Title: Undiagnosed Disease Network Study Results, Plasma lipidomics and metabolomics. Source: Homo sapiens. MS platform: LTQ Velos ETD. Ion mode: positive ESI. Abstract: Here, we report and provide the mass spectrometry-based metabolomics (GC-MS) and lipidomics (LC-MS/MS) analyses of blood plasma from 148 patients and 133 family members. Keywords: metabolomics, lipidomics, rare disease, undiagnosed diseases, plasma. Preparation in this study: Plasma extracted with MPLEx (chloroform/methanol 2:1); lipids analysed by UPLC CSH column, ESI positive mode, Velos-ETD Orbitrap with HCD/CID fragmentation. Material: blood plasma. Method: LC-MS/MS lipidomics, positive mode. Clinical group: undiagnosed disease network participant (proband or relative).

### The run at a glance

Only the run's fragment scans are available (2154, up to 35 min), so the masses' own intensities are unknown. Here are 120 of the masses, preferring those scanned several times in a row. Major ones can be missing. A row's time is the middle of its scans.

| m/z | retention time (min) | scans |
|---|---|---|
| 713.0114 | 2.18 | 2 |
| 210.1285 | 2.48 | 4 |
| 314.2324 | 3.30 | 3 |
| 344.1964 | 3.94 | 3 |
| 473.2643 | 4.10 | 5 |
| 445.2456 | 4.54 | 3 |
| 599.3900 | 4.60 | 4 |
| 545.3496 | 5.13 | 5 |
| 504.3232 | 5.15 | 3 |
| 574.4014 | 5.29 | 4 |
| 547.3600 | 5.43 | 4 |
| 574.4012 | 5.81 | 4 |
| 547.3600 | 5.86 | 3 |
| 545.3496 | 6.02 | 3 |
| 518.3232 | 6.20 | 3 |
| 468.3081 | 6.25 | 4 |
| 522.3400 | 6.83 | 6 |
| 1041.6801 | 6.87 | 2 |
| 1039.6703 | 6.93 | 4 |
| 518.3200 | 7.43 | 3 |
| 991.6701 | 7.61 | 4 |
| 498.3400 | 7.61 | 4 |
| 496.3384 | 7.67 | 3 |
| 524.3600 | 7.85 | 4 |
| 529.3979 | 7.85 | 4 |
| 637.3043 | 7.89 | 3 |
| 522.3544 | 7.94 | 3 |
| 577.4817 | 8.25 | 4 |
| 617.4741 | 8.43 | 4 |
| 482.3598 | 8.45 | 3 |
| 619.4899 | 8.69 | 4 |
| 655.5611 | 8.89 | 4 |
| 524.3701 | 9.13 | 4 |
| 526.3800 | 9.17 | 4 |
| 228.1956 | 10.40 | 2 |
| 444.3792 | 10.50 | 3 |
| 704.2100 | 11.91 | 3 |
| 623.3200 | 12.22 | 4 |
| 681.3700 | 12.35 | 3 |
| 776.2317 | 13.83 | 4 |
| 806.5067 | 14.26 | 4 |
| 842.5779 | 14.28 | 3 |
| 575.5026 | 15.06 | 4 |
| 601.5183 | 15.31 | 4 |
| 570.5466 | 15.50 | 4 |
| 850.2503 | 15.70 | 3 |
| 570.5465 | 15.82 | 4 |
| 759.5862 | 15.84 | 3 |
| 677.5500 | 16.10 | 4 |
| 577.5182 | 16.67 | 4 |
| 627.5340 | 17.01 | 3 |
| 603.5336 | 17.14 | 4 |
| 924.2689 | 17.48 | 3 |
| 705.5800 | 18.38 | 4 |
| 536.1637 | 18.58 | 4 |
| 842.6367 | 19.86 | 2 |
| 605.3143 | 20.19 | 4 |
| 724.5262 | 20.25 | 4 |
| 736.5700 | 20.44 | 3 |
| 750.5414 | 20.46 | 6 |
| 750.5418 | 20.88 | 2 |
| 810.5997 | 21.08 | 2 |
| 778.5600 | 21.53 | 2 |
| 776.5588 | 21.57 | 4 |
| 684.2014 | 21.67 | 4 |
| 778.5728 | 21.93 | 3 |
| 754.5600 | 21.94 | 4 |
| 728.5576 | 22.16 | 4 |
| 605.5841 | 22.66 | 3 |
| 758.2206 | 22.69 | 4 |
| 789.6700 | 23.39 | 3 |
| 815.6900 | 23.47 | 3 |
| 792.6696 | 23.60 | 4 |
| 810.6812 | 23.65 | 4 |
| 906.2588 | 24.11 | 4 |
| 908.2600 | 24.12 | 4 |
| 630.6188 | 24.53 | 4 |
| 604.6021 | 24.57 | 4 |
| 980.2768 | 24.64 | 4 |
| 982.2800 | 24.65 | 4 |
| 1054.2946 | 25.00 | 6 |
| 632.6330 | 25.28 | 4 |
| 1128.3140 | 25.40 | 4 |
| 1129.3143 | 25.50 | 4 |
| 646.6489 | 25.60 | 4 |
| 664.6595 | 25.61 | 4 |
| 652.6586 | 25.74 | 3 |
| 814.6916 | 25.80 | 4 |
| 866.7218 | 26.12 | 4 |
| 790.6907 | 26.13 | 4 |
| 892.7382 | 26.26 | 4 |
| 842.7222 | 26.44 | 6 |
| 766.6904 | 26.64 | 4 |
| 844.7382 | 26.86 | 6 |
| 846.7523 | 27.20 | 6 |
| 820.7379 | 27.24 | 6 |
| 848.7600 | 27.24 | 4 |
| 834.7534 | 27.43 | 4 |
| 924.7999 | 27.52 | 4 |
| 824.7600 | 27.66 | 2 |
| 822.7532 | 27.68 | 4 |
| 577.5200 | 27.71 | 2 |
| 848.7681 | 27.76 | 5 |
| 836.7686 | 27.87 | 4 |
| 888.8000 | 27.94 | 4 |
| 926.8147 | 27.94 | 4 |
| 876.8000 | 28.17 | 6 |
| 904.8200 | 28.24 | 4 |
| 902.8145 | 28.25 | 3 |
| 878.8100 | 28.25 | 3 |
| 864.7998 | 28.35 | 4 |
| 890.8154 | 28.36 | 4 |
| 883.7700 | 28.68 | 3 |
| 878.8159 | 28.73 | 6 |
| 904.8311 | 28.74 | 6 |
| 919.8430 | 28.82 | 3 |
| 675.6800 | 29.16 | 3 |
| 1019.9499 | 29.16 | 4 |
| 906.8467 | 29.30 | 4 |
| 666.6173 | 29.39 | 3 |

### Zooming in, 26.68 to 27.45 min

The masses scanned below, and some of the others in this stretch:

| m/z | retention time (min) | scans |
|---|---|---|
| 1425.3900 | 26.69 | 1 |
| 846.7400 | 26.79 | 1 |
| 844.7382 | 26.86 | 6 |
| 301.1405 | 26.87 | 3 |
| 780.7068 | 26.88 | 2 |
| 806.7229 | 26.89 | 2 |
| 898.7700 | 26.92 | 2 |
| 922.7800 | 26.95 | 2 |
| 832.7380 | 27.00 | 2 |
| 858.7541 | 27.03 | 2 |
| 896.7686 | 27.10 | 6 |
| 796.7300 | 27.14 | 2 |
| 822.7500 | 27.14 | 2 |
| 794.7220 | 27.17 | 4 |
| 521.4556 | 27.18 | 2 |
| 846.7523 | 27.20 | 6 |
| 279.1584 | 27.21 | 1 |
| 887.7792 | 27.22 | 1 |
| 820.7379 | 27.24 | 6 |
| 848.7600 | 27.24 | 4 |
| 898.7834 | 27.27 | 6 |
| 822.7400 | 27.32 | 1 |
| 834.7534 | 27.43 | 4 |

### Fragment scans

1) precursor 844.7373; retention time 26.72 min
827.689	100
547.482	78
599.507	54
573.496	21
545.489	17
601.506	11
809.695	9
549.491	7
Ion formula C53H98NO6+; adduct and structure open.

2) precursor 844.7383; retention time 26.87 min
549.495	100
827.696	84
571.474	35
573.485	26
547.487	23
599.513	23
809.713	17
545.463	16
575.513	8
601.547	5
Ion formula C53H98NO6+; adduct and structure open. This scan alone may not settle the call.

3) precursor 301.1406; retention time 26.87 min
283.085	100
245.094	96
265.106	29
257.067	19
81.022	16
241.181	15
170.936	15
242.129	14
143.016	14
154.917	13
Ion formula C16H22NaO4+; adduct and structure open. This ion alone may not settle the call. Some main peaks are unassigned, so the spectrum may be mixed.

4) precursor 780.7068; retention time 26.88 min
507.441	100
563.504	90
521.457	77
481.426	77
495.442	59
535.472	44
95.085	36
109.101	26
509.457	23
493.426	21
Lipid: TG 45:1 (C48H90O6, [M+NH4]+).
Assigned peaks:
m/z 563.504 C36H67O4+
m/z 535.472 C34H63O4+
m/z 521.457 C33H61O4+
m/z 509.457 C32H61O4+
m/z 507.441 C32H59O4+
m/z 495.442 C31H59O4+
m/z 493.426 C31H57O4+
m/z 481.426 C30H57O4+
m/z 109.101 C8H13+
m/z 95.085 C7H11+

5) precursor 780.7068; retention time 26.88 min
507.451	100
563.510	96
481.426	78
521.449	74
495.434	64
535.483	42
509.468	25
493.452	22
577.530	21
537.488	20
Ion formula C48H94NO6+; adduct and structure open.

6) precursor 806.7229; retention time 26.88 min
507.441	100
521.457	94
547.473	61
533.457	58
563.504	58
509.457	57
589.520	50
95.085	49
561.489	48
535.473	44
Level 3: TG 47:2 | C50H92O6 | [M+NH4]+.
Assigned peaks:
m/z 589.520 C38H69O4+
m/z 563.504 C36H67O4+
m/z 561.489 C36H65O4+
m/z 547.473 C35H63O4+
m/z 535.473 C34H63O4+
m/z 533.457 C34H61O4+
m/z 521.457 C33H61O4+
m/z 509.457 C32H61O4+
m/z 507.441 C32H59O4+
m/z 95.085 C7H11+

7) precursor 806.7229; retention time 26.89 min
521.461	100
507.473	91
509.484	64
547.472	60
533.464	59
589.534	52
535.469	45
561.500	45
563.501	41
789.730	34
Ion formula C50H96NO6+; adduct and structure open.

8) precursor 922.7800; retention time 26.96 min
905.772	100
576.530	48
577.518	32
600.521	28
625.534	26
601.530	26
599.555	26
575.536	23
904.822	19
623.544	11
Ion formula probably C59H104NO6+. This scan alone may not settle the call.

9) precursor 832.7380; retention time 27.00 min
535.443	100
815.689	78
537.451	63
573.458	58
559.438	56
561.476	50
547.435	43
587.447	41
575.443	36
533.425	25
Ion formula probably C52H98NO6+. Some main peaks are unassigned, so the spectrum may be mixed.

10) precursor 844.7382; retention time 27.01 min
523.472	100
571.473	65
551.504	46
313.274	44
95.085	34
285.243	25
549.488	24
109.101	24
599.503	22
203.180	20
triacylglycerol; TG 50:4; C53H94O6; [M+NH4]+. Sum composition; the individual chains are not resolved.
Assigned peaks:
m/z 599.503 C39H67O4+
m/z 571.473 C37H63O4+
m/z 551.504 C35H67O4+
m/z 549.488 C35H65O4+
m/z 523.472 C33H63O4+
m/z 313.274 C19H37O3+
m/z 285.243 C17H33O3+
m/z 203.180 C15H23+
m/z 109.101 C8H13+
m/z 95.085 C7H11+

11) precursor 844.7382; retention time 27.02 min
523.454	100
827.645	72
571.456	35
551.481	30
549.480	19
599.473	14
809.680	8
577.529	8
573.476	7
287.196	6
Ion formula probably C53H98NO6+.

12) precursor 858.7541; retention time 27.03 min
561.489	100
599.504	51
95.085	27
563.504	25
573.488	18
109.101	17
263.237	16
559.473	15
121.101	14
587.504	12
Lipid: TG 51:4 (C54H96O6, [M+NH4]+). Sum composition; the individual chains are not resolved.
Assigned peaks:
m/z 599.504 C39H67O4+
m/z 587.504 C38H67O4+
m/z 573.488 C37H65O4+
m/z 563.504 C36H67O4+
m/z 561.489 C36H65O4+
m/z 559.473 C36H63O4+
m/z 263.237 C18H31O+
m/z 121.101 C9H13+
m/z 109.101 C8H13+
m/z 95.085 C7H11+

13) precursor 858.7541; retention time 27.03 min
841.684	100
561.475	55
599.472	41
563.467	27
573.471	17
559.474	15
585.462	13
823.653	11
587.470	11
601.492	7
Ion formula probably C54H100NO6+. Some main peaks are unassigned, so the spectrum may be mixed.

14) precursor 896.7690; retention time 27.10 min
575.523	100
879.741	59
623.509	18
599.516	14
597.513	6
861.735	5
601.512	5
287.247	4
Ion formula probably C57H102NO6+.
Assigned peaks:
m/z 861.735 C57H97O5+ loss of H2O + NH3
m/z 575.523 C34H71O6+

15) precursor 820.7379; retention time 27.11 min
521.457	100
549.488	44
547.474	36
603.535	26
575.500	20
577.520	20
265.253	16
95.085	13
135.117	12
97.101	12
Lipid: TG 48:2 (C51H94O6, [M+NH4]+).
Assigned peaks:
m/z 603.535 C39H71O4+
m/z 577.520 C37H69O4+
m/z 549.488 C35H65O4+
m/z 521.457 C33H61O4+
m/z 265.253 C18H33O+
m/z 135.117 C10H15+
m/z 97.101 C7H13+
m/z 95.085 C7H11+

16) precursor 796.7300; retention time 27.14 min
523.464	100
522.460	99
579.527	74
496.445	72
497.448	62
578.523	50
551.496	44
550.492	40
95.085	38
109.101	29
Small ions: 109.101 C8H13+, 95.085 C7H11+. No formula scored well. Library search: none.

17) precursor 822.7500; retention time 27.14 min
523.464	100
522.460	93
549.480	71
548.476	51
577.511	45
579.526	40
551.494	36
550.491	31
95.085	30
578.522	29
Ion formula probably C51H100NO6+. This scan alone may not settle the call.

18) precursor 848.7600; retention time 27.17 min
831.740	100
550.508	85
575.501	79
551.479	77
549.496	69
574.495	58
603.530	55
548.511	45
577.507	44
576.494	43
Ion formula probably C53H100NO6+. The selected precursor is its M+2 isotope peak.

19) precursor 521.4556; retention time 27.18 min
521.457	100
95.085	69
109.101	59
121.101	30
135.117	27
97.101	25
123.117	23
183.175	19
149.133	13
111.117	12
Ion formula C33H61O4+; adduct and structure open. Estimated probability 1.00. Likely class: Glycerolipids.
Assigned peaks:
m/z 521.457 precursor
m/z 183.175 C12H23O+
m/z 149.133 C11H17+
m/z 135.117 C10H15+
m/z 123.117 C9H15+
m/z 121.101 C9H13+
m/z 111.117 C8H15+
m/z 109.101 C8H13+
m/z 97.101 C7H13+
m/z 95.085 C7H11+

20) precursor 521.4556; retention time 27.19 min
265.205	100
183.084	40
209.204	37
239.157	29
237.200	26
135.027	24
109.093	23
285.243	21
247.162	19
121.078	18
Ion formula C33H61O4+; adduct and structure open. This scan alone may not settle the call. Some main peaks are unassigned, so the spectrum may be mixed.

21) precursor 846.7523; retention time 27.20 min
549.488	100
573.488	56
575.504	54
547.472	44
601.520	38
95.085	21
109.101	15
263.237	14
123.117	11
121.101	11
Lipid: TG 50:3 (C53H96O6, [M+NH4]+).
Assigned peaks:
m/z 601.520 C39H69O4+
m/z 575.504 C37H67O4+
m/z 573.488 C37H65O4+
m/z 549.488 C35H65O4+
m/z 547.472 C35H63O4+
m/z 263.237 C18H31O+
m/z 123.117 C9H15+
m/z 121.101 C9H13+
m/z 109.101 C8H13+
m/z 95.085 C7H11+

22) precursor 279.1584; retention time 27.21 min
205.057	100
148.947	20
Ion formula probably C16H23O4+. Some main peaks are unassigned, so the spectrum may be mixed.

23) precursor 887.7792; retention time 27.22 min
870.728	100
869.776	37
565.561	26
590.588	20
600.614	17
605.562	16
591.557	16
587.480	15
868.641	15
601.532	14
Ion formula probably C55H103N2O6+. This ion alone may not settle the call.

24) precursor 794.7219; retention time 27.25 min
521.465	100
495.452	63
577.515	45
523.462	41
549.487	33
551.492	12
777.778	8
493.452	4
Ion formula C49H96NO6+; adduct and structure open.

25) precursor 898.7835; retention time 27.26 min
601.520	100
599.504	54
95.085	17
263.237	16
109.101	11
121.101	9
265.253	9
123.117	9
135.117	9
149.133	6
triacylglycerol; TG 54:5; C57H100O6; [M+NH4]+.
Assigned peaks:
m/z 601.520 C39H69O4+
m/z 599.504 C39H67O4+
m/z 265.253 C18H33O+
m/z 263.237 C18H31O+
m/z 149.133 C11H17+
m/z 135.117 C10H15+
m/z 123.117 C9H15+
m/z 121.101 C9H13+
m/z 109.101 C8H13+
m/z 95.085 C7H11+

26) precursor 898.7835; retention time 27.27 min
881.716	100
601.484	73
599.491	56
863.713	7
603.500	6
Ion formula probably C57H104NO6+. Estimated probability 0.79.
Assigned peaks:
m/z 603.500 C38H67O5+
m/z 601.484 C38H65O5+
m/z 599.491 C38H65NO4+•

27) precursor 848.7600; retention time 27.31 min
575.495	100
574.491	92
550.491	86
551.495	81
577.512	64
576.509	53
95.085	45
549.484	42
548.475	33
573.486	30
Ion formula C53H100NO6+; adduct and structure open. The selected precursor is its M+2 isotope peak.

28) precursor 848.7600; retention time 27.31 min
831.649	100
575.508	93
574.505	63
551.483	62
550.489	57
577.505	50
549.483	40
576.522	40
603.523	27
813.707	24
Ion formula C53H100NO6+; adduct and structure open. The selected precursor is its M+2 isotope peak.

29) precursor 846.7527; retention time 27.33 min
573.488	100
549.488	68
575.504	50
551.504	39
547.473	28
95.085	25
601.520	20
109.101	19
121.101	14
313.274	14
Lipid: TG 50:3 (C53H96O6, [M+NH4]+).
Assigned peaks:
m/z 601.520 C39H69O4+
m/z 575.504 C37H67O4+
m/z 573.488 C37H65O4+
m/z 551.504 C35H67O4+
m/z 549.488 C35H65O4+
m/z 547.473 C35H63O4+
m/z 313.274 C19H37O3+
m/z 121.101 C9H13+
m/z 109.101 C8H13+
m/z 95.085 C7H11+

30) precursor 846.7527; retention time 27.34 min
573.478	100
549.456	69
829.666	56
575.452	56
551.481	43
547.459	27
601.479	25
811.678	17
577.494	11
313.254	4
Ion formula probably C53H100NO6+.

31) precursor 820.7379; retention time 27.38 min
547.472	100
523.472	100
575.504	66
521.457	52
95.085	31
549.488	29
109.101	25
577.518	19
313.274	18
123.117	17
Lipid: TG 48:2 (C51H94O6, [M+NH4]+).
Assigned peaks:
m/z 577.518 C37H69O4+
m/z 575.504 C37H67O4+
m/z 549.488 C35H65O4+
m/z 547.472 C35H63O4+
m/z 523.472 C33H63O4+
m/z 521.457 C33H61O4+
m/z 313.274 C19H37O3+
m/z 123.117 C9H15+
m/z 109.101 C8H13+
m/z 95.085 C7H11+

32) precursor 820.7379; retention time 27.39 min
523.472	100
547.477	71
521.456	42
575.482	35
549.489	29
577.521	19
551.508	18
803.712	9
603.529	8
Ion C51H98NO6+, likely [M+NH4]+ of C51H94O6; structure open. Estimated probability 0.94. Likely class: Glycerolipids.
Assigned peaks:
m/z 803.712 C51H95O6+ loss of NH3
m/z 577.521 C37H69O4+
m/z 549.489 C35H65O4+
m/z 523.472 C33H63O4+
m/z 521.456 C33H61O4+

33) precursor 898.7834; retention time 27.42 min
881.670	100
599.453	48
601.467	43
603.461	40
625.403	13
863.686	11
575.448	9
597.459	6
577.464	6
Ion formula probably C57H104NO6+. This scan alone may not settle the call.

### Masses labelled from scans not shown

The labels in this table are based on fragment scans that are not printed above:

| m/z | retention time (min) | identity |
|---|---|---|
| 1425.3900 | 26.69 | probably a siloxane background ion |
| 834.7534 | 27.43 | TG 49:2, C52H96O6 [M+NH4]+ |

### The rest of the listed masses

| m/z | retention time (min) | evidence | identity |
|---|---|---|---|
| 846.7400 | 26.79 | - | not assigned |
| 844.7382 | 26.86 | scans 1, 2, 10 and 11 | TG 50:4, C53H94O6 [M+NH4]+ |
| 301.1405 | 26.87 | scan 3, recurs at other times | probably C16H22NaO4+ (the spectrum may be mixed) (perhaps background, or a peak's tail) |
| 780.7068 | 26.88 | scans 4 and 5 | TG 45:1, C48H90O6 [M+NH4]+ |
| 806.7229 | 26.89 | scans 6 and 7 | TG 47:2, C50H92O6 [M+NH4]+ |
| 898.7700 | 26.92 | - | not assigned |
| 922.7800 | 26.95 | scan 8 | tentatively C59H104NO6+ |
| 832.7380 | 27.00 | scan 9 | tentatively C52H98NO6+ (the spectrum may be mixed) |
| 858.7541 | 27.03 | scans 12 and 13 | TG 51:4, C54H96O6 [M+NH4]+ |
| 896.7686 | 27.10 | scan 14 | tentatively C57H102NO6+ |
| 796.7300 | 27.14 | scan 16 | not assigned |
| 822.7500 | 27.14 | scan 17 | tentatively C51H100NO6+ |
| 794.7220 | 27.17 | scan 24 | probably C49H96NO6+ |
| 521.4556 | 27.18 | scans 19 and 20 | C33H61O4+ |
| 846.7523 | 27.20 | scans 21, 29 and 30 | TG 50:3, C53H96O6 [M+NH4]+ |
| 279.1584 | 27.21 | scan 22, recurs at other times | tentatively C16H23O4+ (the spectrum may be mixed) (perhaps background, or a peak's tail) |
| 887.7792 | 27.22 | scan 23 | tentatively C55H103N2O6+ |
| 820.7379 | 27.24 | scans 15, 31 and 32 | TG 48:2, C51H94O6 [M+NH4]+ |
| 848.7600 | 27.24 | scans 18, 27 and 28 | perhaps an isotope peak of C53H100NO6+ |
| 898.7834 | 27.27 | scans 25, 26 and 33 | TG 54:5, C57H100O6 [M+NH4]+ |
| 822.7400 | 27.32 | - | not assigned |